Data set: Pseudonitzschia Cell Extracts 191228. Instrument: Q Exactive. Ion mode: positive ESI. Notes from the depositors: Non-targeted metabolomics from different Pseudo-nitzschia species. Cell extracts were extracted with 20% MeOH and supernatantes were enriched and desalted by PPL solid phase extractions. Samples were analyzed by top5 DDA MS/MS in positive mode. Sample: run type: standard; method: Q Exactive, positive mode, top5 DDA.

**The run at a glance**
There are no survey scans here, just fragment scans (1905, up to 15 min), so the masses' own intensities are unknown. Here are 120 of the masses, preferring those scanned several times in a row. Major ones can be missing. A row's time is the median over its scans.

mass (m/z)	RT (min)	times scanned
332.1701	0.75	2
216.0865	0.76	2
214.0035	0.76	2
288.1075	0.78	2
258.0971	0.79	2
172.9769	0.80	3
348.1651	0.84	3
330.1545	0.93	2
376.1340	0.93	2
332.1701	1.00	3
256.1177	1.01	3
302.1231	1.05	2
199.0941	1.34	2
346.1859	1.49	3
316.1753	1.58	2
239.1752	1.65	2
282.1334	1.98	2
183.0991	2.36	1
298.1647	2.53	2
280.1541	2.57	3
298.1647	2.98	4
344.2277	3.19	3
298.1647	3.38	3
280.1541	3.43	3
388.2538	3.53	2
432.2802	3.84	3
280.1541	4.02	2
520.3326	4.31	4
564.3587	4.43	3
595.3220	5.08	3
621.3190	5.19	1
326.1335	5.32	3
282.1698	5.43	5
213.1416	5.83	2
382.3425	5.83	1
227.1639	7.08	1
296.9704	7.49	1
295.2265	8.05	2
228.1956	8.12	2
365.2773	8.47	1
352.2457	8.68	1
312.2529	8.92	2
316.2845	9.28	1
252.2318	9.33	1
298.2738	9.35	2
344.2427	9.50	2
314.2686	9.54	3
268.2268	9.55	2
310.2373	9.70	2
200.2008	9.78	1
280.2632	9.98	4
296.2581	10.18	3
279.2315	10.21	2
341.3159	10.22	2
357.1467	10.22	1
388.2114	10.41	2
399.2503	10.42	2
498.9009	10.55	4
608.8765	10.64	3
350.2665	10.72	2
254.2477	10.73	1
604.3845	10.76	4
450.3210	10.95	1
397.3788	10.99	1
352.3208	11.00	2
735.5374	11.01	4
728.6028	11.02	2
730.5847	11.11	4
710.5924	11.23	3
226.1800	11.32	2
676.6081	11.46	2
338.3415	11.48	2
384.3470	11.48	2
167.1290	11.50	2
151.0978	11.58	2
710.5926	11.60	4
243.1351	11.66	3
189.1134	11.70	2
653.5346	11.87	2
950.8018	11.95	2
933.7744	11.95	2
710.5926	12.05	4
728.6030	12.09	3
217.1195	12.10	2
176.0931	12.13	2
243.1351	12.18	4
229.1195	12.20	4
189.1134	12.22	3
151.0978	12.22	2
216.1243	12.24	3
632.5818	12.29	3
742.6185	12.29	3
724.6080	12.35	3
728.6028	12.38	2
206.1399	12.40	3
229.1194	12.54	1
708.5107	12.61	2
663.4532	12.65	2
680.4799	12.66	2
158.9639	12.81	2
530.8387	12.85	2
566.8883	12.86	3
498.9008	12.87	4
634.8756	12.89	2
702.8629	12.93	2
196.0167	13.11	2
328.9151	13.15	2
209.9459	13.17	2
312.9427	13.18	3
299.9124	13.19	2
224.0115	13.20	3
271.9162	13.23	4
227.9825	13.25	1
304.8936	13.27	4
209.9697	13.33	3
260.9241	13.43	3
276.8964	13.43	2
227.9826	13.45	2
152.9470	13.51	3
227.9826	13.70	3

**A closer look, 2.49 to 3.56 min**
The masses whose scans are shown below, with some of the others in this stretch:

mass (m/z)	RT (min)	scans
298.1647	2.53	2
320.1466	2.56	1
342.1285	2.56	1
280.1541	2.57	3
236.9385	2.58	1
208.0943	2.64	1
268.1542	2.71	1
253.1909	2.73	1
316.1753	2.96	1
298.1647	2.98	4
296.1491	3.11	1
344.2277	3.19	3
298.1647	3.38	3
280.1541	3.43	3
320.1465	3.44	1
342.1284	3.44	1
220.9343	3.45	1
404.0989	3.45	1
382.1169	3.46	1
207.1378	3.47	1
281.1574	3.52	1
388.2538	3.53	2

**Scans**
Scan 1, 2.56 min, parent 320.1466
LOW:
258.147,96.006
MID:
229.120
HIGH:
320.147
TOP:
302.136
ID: Ion C15H23NNaO5+, likely [M+Na]+ of C15H23NO5; structure open.
Fragment ions:
  96.006 = C2H3NNaO2+
  229.120 = C13H18NaO2+
  258.147 = C14H21NNaO2+
  302.136 = C15H21NNaO4+
  320.147 = precursor

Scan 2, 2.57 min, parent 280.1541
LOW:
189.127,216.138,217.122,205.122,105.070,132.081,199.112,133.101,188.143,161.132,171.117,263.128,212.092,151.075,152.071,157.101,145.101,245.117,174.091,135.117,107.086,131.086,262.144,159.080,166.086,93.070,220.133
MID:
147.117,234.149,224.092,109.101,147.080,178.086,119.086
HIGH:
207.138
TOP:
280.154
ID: Ion formula C15H22NO4+; adduct and structure open.
Fragment ions:
  105.070 = C8H9+
  109.101 = C8H13+
  119.086 = C9H11+
  132.081 = C9H10N+
  133.101 = C10H13+
  145.101 = C11H13+
  147.080 = C10H11O+
  147.117 = C11H15+
  151.075 = C9H11O2+
  152.071 = C8H10NO2+
  157.101 = C12H13+
  161.132 = C12H17+
  171.117 = C13H15+
  174.091 = C11H12NO+
  178.086 = C10H12NO2+
  188.143 = C13H18N+
  189.127 = C13H17O+
  199.112 = C14H15O+
  205.122 = C13H17O2+
  207.138 = C13H19O2+
  212.092 = C10H14NO4+
  216.138 = C14H18NO+
  217.122 = C14H17O2+
  224.092 = C11H14NO4+
  234.149 = C14H20NO2+
  263.128 = C15H19O4+
  280.154 = precursor

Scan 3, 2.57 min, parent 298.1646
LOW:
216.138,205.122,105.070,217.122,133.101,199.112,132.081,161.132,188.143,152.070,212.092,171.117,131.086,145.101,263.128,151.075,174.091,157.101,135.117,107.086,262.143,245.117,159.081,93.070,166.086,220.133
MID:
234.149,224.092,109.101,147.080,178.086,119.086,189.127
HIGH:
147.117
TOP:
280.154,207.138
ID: Elutes with scan 1, and the two masses fit one molecule, C15H23NO5, as [M+Na]+ there and [M+H]+ here. So this ion is probably C15H24NO5+.
Fragment ions:
  105.070 = C8H9+
  109.101 = C8H13+
  119.086 = C9H11+
  131.086 = C10H11+
  132.081 = C9H10N+
  133.101 = C10H13+
  145.101 = C11H13+
  147.080 = C10H11O+
  147.117 = C11H15+
  152.070 = C8H10NO2+
  161.132 = C12H17+
  171.117 = C13H15+
  178.086 = C10H12NO2+
  188.143 = C13H18N+
  189.127 = C13H17O+
  199.112 = C14H15O+
  205.122 = C13H17O2+
  207.138 = C13H19O2+
  212.092 = C10H14NO4+
  216.138 = C14H18NO+
  217.122 = C14H17O2+
  224.092 = C11H14NO4+
  234.149 = C14H20NO2+
  263.128 = C15H19O4+
  280.154 = C15H22NO4+

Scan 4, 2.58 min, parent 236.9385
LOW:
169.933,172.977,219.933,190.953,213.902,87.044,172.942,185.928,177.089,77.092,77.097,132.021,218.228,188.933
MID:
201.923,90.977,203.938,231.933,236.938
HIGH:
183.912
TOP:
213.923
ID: Likely inorganic or metal-containing ion.

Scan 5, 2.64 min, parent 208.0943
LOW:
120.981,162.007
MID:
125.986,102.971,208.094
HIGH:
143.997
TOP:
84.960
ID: Ion formula C9H15NNaO3+; adduct and structure open. Another ion of the same compound would help confirm this. Some main peaks are unassigned, so the spectrum may be mixed.

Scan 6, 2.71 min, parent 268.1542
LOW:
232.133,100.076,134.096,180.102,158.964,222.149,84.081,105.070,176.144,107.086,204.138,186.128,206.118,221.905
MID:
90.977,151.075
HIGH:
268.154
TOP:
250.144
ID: Ion C14H22NO4+, likely [M+H]+ of C14H21NO4; structure open.
Fragment ions:
  84.081 = C5H10N+
  100.076 = C5H10NO+
  134.096 = C9H12N+
  151.075 = C9H11O2+
  180.102 = C10H14NO2+
  222.149 = C13H20NO2+
  232.133 = C14H18NO2+
  250.144 = C14H20NO3+
  268.154 = precursor

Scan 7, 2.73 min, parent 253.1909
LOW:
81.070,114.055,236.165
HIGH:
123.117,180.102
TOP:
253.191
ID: Ion C14H25N2O2+, likely [M+H]+ of C14H24N2O2; structure open.
Ranked candidates for C14H24N2O2 [M+H]+:
  CC1CC(=O)N(C2CC(C)(C)NC(C)(C)C2)C1=O, p=0.34
  1-(2,2,6,6-tetramethylpiperidin-4-yl)piperidine-2,6-dione, CC1(C)CC(N2C(=O)CCCC2=O)CC(C)(C)N1, p=0.15
  none of these, p=0.51
Fragment ions:
  81.070 = C6H9+
  114.055 = C5H8NO2+
  123.117 = C9H15+
  180.102 = C10H14NO2+
  253.191 = precursor

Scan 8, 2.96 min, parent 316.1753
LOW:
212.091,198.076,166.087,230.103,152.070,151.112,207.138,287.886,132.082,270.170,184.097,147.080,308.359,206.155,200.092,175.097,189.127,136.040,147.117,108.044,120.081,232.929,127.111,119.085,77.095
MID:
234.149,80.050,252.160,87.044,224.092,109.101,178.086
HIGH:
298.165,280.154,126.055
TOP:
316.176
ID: Ion C15H26NO6+, likely [M+H]+ of C15H25NO6; structure open.
Fragment ions:
  80.050 = C5H6N+
  87.044 = C4H7O2+
  108.044 = C6H6NO+
  109.101 = C8H13+
  119.085 = C9H11+
  120.081 = C8H10N+
  126.055 = C6H8NO2+
  127.111 = C8H15O+
  132.082 = C9H10N+
  136.040 = C7H6NO2+
  147.080 = C10H11O+
  147.117 = C11H15+
  151.112 = C10H15O+
  152.070 = C8H10NO2+
  166.087 = C9H12NO2+
  175.097 = C8H15O4+
  184.097 = C9H14NO3+
  189.127 = C13H17O+
  198.076 = C9H12NO4+
  200.092 = C9H14NO4+
  206.155 = C13H20NO+
  207.138 = C13H19O2+
  230.103 = C10H16NO5+
  234.149 = C14H20NO2+
  252.160 = C14H22NO3+
  280.154 = C15H22NO4+
  298.165 = C15H24NO5+
  316.176 = precursor

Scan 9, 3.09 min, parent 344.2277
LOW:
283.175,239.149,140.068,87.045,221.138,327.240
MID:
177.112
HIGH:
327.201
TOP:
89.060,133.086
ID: Best structure, with high confidence: heptaethylene glycol, OCCOCCOCCOCCOCCOCCOCCO (C14H30O8, [M+NH4]+).
Ranked candidates for C14H30O8 [M+NH4]+:
  heptaethylene glycol, OCCOCCOCCOCCOCCOCCOCCO, p=0.96
  none of these, p=0.04
Fragment ions:
  89.060 = C4H9O2+ from *CCOCCO
  133.086 = C6H13O3+ from *CCOCCOCCO
  177.112 = C8H17O4+ from *CCOCCOCCOCCO
  283.175 = C12H27O7+ from *OCCOCCOCCOCCOCCOCCO

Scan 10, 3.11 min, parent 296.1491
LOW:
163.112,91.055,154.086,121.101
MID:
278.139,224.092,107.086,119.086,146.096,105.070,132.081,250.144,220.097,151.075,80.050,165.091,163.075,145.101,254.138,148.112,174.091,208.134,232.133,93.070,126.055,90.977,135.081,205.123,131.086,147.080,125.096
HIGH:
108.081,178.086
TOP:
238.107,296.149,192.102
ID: Ion C15H22NO5+, likely [M+H]+ of C15H21NO5; structure open.
Fragment ions:
  80.050 = C5H6N+
  91.055 = C7H7+
  93.070 = C7H9+
  105.070 = C8H9+
  107.086 = C8H11+
  108.081 = C7H10N+
  119.086 = C9H11+
  121.101 = C9H13+
  125.096 = C8H13O+
  126.055 = C6H8NO2+
  131.086 = C10H11+
  132.081 = C9H10N+
  135.081 = C9H11O+
  145.101 = C11H13+
  146.096 = C10H12N+
  147.080 = C10H11O+
  148.112 = C10H14N+
  151.075 = C9H11O2+
  154.086 = C8H12NO2+
  163.075 = C10H11O2+
  163.112 = C11H15O+
  165.091 = C10H13O2+
  174.091 = C11H12NO+
  178.086 = C10H12NO2+
  192.102 = C11H14NO2+
  205.123 = C13H17O2+
  208.134 = C12H18NO2+
  220.097 = C12H14NO3+
  224.092 = C11H14NO4+
  232.133 = C14H18NO2+
  238.107 = C12H16NO4+
  250.144 = C14H20NO3+
  278.139 = C15H20NO4+
  296.149 = precursor

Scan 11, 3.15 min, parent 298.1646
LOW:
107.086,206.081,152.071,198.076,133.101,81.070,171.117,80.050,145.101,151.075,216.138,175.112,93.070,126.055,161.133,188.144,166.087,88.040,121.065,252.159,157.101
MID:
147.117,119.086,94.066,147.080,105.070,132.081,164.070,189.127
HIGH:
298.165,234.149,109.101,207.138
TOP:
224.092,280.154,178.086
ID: Elutes with scan 8, and together they fit one molecule, C15H25NO6, as [M+H]+ there and [M+H-H2O]+ here. The ion is then C15H24NO5+.
Fragment ions:
  80.050 = C5H6N+
  81.070 = C6H9+
  88.040 = C3H6NO2+
  93.070 = C7H9+
  94.066 = C6H8N+
  105.070 = C8H9+
  107.086 = C8H11+
  109.101 = C8H13+
  119.086 = C9H11+
  126.055 = C6H8NO2+
  132.081 = C9H10N+
  133.101 = C10H13+
  145.101 = C11H13+
  147.080 = C10H11O+
  147.117 = C11H15+
  151.075 = C9H11O2+
  152.071 = C8H10NO2+
  161.133 = C12H17+
  164.070 = C9H10NO2+
  166.087 = C9H12NO2+
  171.117 = C13H15+
  175.112 = C12H15O+
  178.086 = C10H12NO2+
  188.144 = C13H18N+
  189.127 = C13H17O+
  198.076 = C9H12NO4+
  207.138 = C13H19O2+
  224.092 = C11H14NO4+
  234.149 = C14H20NO2+
  280.154 = C15H22NO4+
  298.165 = precursor

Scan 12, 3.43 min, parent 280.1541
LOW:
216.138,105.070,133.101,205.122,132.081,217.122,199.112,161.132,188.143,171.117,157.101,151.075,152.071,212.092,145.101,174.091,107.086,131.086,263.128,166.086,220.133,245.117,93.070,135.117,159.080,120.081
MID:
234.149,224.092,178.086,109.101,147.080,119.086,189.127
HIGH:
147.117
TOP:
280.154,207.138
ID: Ion formula C15H22NO4+; adduct and structure open.
Fragment ions:
  105.070 = C8H9+
  107.086 = C8H11+
  109.101 = C8H13+
  119.086 = C9H11+
  131.086 = C10H11+
  132.081 = C9H10N+
  133.101 = C10H13+
  145.101 = C11H13+
  147.080 = C10H11O+
  147.117 = C11H15+
  151.075 = C9H11O2+
  152.071 = C8H10NO2+
  157.101 = C12H13+
  161.132 = C12H17+
  171.117 = C13H15+
  174.091 = C11H12NO+
  178.086 = C10H12NO2+
  188.143 = C13H18N+
  189.127 = C13H17O+
  199.112 = C14H15O+
  205.122 = C13H17O2+
  207.138 = C13H19O2+
  212.092 = C10H14NO4+
  216.138 = C14H18NO+
  217.122 = C14H17O2+
  224.092 = C11H14NO4+
  234.149 = C14H20NO2+
  263.128 = C15H19O4+
  280.154 = precursor

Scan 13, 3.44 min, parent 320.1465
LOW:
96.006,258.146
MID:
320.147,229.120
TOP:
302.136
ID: Ion C15H23NNaO5+, likely [M+Na]+ of C15H23NO5; structure open.
Fragment ions:
  96.006 = C2H3NNaO2+
  229.120 = C13H18NaO2+
  258.146 = C14H21NNaO2+
  302.136 = C15H21NNaO4+
  320.147 = precursor

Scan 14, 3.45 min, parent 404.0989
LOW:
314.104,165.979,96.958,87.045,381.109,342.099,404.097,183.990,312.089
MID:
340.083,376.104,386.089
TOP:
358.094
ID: Losses from the precursor: H2O to 386.089, CH2O2 to 358.094, CH2O2 + H2O to 340.083. Ranked ion formulas (unconfirmed): C14H23NNaO9S+, score 0.16. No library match.

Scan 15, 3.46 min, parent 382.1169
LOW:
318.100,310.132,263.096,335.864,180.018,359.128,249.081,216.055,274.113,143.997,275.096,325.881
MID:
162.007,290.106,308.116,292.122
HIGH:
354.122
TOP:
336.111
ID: Losses from the precursor: CO to 354.122, CH2O2 to 336.111. Formula: undetermined. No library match.

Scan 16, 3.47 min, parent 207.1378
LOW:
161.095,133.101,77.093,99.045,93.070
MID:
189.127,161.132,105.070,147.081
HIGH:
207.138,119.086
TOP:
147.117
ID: Ion formula C13H19O2+; adduct and structure open.
Fragment ions:
  99.045 = C5H7O2+
  105.070 = C8H9+
  119.086 = C9H11+
  133.101 = C10H13+
  147.081 = C10H11O+
  147.117 = C11H15+
  161.132 = C12H17+
  189.127 = C13H17O+
  207.138 = precursor

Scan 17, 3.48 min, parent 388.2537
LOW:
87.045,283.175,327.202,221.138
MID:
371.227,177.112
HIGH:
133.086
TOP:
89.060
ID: Best structure, with high confidence: Octaethylene glycol, OCCOCCOCCOCCOCCOCCOCCOCCO (C16H34O9, [M+NH4]+).
Ranked candidates for C16H34O9 [M+NH4]+:
  Octaethylene glycol, OCCOCCOCCOCCOCCOCCOCCOCCO, p=0.92
  none of these, p=0.08
Fragment ions:
  89.060 = C4H9O2+ from *CCOCCO
  133.086 = C6H13O3+ from *CCOCCOCCO
  177.112 = C8H17O4+ from *CCOCCOCCOCCO

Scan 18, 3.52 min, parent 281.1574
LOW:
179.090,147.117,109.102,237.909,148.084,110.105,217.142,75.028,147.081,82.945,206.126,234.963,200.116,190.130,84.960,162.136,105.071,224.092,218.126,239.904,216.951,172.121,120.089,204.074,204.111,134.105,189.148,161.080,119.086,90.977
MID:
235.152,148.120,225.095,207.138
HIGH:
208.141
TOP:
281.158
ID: Tentative composition C15H22NO4+. What was isolated is the M+1 isotope of that ion.

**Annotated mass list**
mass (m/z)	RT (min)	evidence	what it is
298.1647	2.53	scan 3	probably C15H23NO5 [M+H]+
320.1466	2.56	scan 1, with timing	probably [M+Na]+ of the molecule that gives 298.1647 (C15H23NO5)
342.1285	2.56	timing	probably [M+2Na-H]+ of the molecule that gives 298.1647 (C15H23NO5)
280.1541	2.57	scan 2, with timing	probably [M+H-H2O]+ of the molecule that gives 298.1647 (C15H23NO5)
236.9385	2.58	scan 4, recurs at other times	probably an inorganic or metal-containing ion (perhaps background, or a peak's tail)
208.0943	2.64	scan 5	probably C9H15NNaO3+ (the spectrum may be mixed)
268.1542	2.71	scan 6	probably C14H21NO4 [M+H]+
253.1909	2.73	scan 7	probably C14H24N2O2 [M+H]+
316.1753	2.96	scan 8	probably C15H25NO6 [M+H]+
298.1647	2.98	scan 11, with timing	probably [M+H-H2O]+ of the molecule that gives 316.1753 (C15H25NO6)
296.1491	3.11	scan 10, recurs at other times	probably C15H21NO5 [M+H]+ (perhaps background, or a peak's tail)
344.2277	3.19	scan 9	heptaethylene glycol, C14H30O8 [M+NH4]+, usually a lab contaminant
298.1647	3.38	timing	probably [M+H]+ of the molecule that gives 320.1465 (C15H23NO5)
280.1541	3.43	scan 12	C15H22NO4+
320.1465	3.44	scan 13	probably C15H23NO5 [M+Na]+
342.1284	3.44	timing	probably [M+2Na-H]+ of the molecule that gives 320.1465 (C15H23NO5)
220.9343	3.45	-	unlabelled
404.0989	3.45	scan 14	unlabelled
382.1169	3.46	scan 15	unlabelled
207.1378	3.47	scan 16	C13H19O2+
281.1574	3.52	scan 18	perhaps an isotope peak of C15H22NO4+
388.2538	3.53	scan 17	Octaethylene glycol, C16H34O9 [M+NH4]+, usually a lab contaminant

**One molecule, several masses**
- At 2.53 min, 4 masses probably come from one molecule, C15H23NO5: 298.1647 [M+H]+, 320.1466 [M+Na]+, 280.1541 [M+H-H2O]+ and 342.1285 [M+2Na-H]+.
- At 2.96 min, 2 masses probably come from one molecule, C15H25NO6: 316.1753 [M+H]+ and 298.1647 [M+H-H2O]+.
- At 3.44 min, 3 masses probably come from one molecule, C15H23NO5: 320.1465 [M+Na]+, 298.1647 [M+H]+ and 342.1284 [M+2Na-H]+.